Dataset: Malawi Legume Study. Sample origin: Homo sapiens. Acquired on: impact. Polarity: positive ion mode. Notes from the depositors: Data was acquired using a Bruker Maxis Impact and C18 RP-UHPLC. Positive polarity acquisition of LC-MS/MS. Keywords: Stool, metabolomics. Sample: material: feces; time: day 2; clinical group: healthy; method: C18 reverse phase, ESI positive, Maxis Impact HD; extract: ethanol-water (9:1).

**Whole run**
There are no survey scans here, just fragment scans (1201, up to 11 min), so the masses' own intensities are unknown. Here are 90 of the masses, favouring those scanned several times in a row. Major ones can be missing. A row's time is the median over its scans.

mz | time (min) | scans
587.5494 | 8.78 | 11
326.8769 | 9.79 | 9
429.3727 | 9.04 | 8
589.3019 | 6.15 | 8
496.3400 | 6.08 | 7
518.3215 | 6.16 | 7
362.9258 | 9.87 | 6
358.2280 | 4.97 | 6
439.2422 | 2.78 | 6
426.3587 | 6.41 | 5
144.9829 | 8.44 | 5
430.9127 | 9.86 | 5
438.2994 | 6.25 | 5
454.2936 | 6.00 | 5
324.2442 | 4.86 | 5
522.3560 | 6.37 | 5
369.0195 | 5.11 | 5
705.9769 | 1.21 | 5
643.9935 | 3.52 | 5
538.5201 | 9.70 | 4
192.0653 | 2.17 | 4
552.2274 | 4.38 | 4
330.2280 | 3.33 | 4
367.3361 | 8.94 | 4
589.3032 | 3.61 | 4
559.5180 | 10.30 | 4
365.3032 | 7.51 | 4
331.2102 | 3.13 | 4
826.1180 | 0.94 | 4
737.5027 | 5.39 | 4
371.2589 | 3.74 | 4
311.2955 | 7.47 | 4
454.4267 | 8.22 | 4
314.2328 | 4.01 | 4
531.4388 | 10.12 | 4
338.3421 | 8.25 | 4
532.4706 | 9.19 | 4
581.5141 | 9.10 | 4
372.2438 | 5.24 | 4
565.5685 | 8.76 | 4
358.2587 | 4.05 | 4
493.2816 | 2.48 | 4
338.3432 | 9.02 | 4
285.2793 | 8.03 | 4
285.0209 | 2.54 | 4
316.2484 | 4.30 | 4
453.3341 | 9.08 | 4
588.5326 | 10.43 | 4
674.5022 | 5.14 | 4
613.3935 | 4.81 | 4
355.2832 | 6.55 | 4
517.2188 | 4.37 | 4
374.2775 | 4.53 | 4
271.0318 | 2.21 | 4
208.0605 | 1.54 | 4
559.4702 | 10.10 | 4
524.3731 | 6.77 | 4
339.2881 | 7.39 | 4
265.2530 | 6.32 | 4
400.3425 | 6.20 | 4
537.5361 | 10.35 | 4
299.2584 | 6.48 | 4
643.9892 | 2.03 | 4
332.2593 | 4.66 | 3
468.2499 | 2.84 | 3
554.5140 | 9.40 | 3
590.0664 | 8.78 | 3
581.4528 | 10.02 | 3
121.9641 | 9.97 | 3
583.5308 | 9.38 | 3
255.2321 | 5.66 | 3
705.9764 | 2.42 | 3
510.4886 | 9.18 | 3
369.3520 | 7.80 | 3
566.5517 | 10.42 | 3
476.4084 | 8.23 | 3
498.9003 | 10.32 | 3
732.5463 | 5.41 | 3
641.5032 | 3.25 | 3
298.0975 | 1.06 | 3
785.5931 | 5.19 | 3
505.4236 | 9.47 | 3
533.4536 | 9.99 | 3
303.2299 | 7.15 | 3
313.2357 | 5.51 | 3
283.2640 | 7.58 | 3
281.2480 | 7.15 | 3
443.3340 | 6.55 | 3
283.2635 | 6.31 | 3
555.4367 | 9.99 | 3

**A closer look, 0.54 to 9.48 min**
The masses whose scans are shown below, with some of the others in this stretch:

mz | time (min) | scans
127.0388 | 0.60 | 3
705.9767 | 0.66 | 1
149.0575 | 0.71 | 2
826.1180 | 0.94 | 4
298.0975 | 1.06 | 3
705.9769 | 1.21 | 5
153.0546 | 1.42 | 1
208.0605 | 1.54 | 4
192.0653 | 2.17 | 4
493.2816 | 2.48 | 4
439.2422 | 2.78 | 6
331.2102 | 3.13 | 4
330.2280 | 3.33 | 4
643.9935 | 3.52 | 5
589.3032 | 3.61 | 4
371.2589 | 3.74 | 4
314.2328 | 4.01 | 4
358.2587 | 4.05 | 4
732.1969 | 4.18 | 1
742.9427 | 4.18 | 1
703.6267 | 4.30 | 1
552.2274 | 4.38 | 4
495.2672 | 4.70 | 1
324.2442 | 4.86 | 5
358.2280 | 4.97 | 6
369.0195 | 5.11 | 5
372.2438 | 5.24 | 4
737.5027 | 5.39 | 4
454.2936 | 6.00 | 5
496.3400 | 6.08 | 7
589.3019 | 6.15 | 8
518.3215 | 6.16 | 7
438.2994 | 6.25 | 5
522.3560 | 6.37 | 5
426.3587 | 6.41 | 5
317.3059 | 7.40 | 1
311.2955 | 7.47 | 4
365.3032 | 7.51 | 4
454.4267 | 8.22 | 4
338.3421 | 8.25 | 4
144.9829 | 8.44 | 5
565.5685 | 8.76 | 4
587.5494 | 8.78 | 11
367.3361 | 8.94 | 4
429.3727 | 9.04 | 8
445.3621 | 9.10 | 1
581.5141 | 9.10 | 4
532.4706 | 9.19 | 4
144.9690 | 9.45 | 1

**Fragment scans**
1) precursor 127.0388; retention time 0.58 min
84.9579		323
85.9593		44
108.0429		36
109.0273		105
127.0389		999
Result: The ion is C6H7O3+. A better scan would help confirm this.

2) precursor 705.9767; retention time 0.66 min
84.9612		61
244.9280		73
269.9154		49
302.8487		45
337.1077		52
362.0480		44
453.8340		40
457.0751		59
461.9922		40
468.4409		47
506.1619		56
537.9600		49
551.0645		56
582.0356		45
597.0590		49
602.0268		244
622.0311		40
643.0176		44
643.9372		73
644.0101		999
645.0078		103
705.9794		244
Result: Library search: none. Formula candidates: C19H22FKNO20S2+, score 1.00. The first would be C19H22FNO20S2 as [M+K]+.

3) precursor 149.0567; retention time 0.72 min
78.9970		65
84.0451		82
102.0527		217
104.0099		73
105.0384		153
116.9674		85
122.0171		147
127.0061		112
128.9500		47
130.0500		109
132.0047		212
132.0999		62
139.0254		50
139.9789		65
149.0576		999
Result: Best ion formula, uncertain: C7H10NaO2+. A better scan would help confirm this.

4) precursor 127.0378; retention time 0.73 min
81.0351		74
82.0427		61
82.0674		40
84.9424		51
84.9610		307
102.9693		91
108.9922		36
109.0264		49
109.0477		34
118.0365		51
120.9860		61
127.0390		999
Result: Likely inorganic or metal-containing ion. A better scan would help confirm this. Confidence 0.77.

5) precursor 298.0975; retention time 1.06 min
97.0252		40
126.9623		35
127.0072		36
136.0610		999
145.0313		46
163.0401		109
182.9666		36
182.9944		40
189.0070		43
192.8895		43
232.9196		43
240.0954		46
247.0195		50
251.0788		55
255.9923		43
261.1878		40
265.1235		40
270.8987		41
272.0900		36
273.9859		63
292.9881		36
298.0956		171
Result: [M+H]+ of C11H15N5O3S; best candidate, uncertain: 5'-methylthioadenosine, CSCC1OC(n2cnc3c(N)ncnc32)C(O)C1O. A better scan would help confirm this. Confidence 0.54.
Candidates for C11H15N5O3S [M+H]+, with the chance of each:
  5'-methylthioadenosine, CSCC1OC(n2cnc3c(N)ncnc32)C(O)C1O 0.54
  CSC1C(O)C(CO)OC1n1cnc2c(N)ncnc21 0.10
  CC1(n2cnc3c(N)ncnc32)OC(CO)C(O)C1S 0.04
  other 0.32
Annotated peaks:
  136.0610 C5H6N5+
  145.0313 C6H9O2S+
  189.0070 C4H5N4O3S+
  298.0956 C11H16N5O3S+ (precursor)

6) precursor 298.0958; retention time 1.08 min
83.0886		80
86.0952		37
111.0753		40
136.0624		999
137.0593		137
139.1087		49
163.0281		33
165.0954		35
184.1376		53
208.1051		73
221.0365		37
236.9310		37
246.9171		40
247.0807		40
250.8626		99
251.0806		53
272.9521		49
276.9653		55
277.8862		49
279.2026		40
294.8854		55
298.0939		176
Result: [M+H]+ of C11H15N5O3S; best candidate, uncertain: 5'-methylthioadenosine, CSCC1OC(n2cnc3c(N)ncnc32)C(O)C1O. A better scan would help confirm this. Confidence 0.51.
Candidates for C11H15N5O3S [M+H]+, with the chance of each:
  5'-methylthioadenosine, CSCC1OC(n2cnc3c(N)ncnc32)C(O)C1O 0.51
  CSC1C(O)C(CO)OC1n1cnc2c(N)ncnc21 0.10
  CC1(n2cnc3c(N)ncnc32)OC(CO)C(O)C1S 0.04
  other 0.35
Annotated peaks:
  136.0624 C5H6N5+
  137.0593 C8H9O2+
  298.0939 C11H16N5O3S+ (precursor)

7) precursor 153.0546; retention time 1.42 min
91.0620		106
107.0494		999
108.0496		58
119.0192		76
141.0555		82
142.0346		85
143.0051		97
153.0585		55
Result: Ion C8H9O3+, likely [M+H]+ of C8H8O3; structure open. Confidence 0.99.
Candidates for C8H8O3 [M+H]+, with the chance of each:
  2-Hydroxyphenylacetic acid, O=C(O)Cc1ccccc1O 0.29
  4-hydroxyphenylacetic acid, O=C(O)Cc1ccc(O)cc1 0.06
  other 0.65
Annotated peaks:
  107.0494 C7H7O+ (CH2O2 lost)

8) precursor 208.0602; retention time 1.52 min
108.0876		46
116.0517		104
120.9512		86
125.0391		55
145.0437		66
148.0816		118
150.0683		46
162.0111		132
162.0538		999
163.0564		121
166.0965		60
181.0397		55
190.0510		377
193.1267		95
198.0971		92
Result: Ion C10H10NO4+, likely [M+H]+ of C10H9NO4; structure open. A better scan would help confirm this. Confidence 0.92.
Annotated peaks:
  162.0538 C9H8NO2+ (CH2O2 lost)

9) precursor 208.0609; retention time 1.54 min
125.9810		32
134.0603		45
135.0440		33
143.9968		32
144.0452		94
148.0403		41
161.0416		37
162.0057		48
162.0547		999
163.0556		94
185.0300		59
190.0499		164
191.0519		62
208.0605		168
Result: Ion C10H10NO4+, likely [M+H]+ of C10H9NO4; structure open. A better scan would help confirm this. Confidence 0.92.
Annotated peaks:
  134.0603 C8H8NO+ (C2H2O3 lost)
  144.0452 C9H6NO+ (CH2O2 + H2O lost)
  162.0547 C9H8NO2+ (CH2O2 lost)
  190.0499 C10H8NO3+ (H2O lost)
  208.0605 C10H10NO4+ (precursor)

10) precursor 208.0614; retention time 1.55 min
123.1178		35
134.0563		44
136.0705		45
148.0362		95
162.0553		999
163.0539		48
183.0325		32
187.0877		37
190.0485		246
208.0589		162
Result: Ion C10H10NO4+, likely [M+H]+ of C10H9NO4; structure open. A better scan would help confirm this. Confidence 0.84.
Candidates for C10H9NO4 [M+H]+, with the chance of each:
  2-(6-hydroxy-2-oxo-1,3-dihydroindol-3-yl)acetic acid, O=C(O)CC1C(=O)Nc2cc(O)ccc21 0.14
  2-(5-hydroxy-2-oxo-1,3-dihydroindol-3-yl)acetic acid, O=C(O)CC1C(=O)Nc2ccc(O)cc21 (in silico) 0.05
  other 0.81
Annotated peaks:
  162.0553 C9H8NO2+ (CH2O2 lost)
  208.0589 C10H10NO4+ (precursor)

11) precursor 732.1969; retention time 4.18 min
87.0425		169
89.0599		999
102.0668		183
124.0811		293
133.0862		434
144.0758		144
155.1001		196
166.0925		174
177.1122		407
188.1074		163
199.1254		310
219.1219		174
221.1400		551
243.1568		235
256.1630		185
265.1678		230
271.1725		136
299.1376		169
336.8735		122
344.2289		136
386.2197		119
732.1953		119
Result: Best formula C33H27F2N9O9 as [M+H]+; not identified further.
Annotated peaks:
  102.0668 C3H8N3O+
  144.0758 C5H10N3O2+
  732.1953 C33H28F2N9O9+ (precursor)

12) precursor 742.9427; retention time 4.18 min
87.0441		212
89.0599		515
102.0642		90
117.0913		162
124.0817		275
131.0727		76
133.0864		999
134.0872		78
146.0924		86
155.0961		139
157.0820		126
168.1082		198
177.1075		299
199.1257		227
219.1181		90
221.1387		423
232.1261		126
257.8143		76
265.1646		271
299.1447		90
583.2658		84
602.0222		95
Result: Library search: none. No confident formula. Low-mass fragments fit 146.0924 C5H12N3O2+, 117.0913 C6H13O2+, 89.0599 C4H9O2+, 87.0441 C4H7O2+. Often a marker: 89.0599 (polyethylene glycol unit); isomers are possible.

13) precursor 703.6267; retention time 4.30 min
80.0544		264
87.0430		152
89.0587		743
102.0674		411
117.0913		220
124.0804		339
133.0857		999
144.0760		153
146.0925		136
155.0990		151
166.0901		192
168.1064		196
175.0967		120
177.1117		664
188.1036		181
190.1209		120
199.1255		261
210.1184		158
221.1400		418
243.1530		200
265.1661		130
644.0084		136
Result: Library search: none. No confident formula. Low-mass fragments fit 146.0925 C5H12N3O2+, 133.0857 C6H13O3+, 117.0913 C6H13O2+. Often a marker: 133.0857 (polyethylene glycol unit); isomers are possible.

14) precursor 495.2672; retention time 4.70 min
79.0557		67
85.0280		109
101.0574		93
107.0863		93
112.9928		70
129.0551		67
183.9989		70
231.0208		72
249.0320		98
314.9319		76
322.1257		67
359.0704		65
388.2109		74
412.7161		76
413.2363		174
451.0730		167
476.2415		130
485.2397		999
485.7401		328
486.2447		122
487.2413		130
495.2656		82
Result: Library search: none. No confident formula. Low-mass fragments fit 85.0280 C4H5O2+.

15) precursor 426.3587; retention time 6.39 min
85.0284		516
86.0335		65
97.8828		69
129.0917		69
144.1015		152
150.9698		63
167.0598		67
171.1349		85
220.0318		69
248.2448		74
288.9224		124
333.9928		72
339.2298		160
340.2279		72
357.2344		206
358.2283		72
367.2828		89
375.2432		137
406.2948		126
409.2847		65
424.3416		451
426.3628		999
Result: [M+H]+ of CAR 18:1, C25H47NO4 (rule-based lipid annotation). Double-bond position and branching are not determined.
Annotated peaks:
  85.0284 C4H5O2+
  129.0917 C7H13O2+
  144.1015 C7H14NO2+
  367.2828 C22H39O4+ (C3H9N lost)

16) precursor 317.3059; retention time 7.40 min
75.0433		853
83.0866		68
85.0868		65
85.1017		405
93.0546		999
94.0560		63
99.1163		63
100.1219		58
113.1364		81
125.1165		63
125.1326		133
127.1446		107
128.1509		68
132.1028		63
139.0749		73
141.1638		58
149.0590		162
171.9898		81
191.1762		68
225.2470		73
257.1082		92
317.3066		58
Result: Ion C19H41O3+, likely [M+H]+ of C19H40O3; structure open. Confidence 0.91.
Annotated peaks:
  75.0433 C3H7O2+
  85.1017 C6H13+
  93.0546 C3H9O3+
  99.1163 C7H15+
  125.1326 C9H17+
  141.1638 C10H21+
  317.3066 C19H41O3+ (precursor)

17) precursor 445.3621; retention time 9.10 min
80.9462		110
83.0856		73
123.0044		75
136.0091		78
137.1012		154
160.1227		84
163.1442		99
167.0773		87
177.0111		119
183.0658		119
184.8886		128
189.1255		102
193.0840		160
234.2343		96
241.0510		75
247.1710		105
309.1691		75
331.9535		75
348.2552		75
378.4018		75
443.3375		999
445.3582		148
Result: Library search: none. No confident formula. Low-mass fragments fit 163.1442 C7H19N2O2+, 83.0856 C6H11+.

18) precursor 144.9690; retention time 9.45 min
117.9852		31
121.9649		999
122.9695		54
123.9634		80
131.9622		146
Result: Likely inorganic or metal-containing ion. Confidence 0.80.

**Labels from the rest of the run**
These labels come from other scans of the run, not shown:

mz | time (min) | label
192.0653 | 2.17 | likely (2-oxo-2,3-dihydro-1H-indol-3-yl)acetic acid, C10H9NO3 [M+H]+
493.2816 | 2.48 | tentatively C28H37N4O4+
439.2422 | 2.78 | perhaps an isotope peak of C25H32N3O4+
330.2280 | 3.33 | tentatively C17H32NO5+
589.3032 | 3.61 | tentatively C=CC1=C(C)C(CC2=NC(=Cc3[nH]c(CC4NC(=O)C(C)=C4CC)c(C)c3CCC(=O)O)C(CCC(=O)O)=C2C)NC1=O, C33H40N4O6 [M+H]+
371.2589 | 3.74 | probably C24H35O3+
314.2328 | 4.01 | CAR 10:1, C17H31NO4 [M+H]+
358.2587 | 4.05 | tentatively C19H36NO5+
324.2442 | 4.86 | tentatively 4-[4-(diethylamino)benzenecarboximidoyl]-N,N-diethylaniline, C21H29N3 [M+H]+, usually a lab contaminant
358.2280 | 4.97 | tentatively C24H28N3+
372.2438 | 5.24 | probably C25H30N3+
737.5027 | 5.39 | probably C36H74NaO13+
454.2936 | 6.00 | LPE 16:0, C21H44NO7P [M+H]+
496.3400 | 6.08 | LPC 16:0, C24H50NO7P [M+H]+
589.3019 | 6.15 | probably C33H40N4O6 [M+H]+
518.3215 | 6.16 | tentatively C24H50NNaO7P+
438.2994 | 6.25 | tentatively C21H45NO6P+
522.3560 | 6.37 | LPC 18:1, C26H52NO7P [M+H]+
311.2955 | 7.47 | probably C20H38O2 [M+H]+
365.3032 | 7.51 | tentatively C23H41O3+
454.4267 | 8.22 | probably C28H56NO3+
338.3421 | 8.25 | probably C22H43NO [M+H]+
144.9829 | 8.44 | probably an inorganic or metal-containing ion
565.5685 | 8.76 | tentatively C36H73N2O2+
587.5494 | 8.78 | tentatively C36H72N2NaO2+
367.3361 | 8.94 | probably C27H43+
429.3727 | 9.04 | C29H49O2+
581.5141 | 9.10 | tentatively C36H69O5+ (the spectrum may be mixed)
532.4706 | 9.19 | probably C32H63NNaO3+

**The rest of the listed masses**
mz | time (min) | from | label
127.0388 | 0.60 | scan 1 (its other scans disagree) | probably C6H7O3+
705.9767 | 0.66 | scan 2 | unknown
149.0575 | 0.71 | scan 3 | tentatively C7H10NaO2+
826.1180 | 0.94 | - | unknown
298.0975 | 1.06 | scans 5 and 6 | tentatively 5'-methylthioadenosine, C11H15N5O3S [M+H]+
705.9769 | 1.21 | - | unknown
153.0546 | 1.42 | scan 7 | probably C8H8O3 [M+H]+
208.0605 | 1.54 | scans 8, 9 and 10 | probably C10H9NO4 [M+H]+
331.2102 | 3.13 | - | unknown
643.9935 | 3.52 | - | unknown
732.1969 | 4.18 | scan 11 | probably C33H27F2N9O9 [M+H]+
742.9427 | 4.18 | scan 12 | unknown
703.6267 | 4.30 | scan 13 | unknown
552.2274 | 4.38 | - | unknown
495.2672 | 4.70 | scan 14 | unknown
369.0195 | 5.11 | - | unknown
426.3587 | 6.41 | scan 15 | CAR 18:1, C25H47NO4 [M+H]+
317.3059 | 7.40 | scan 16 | probably C19H40O3 [M+H]+
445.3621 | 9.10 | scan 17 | unknown
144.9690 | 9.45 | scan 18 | probably an inorganic or metal-containing ion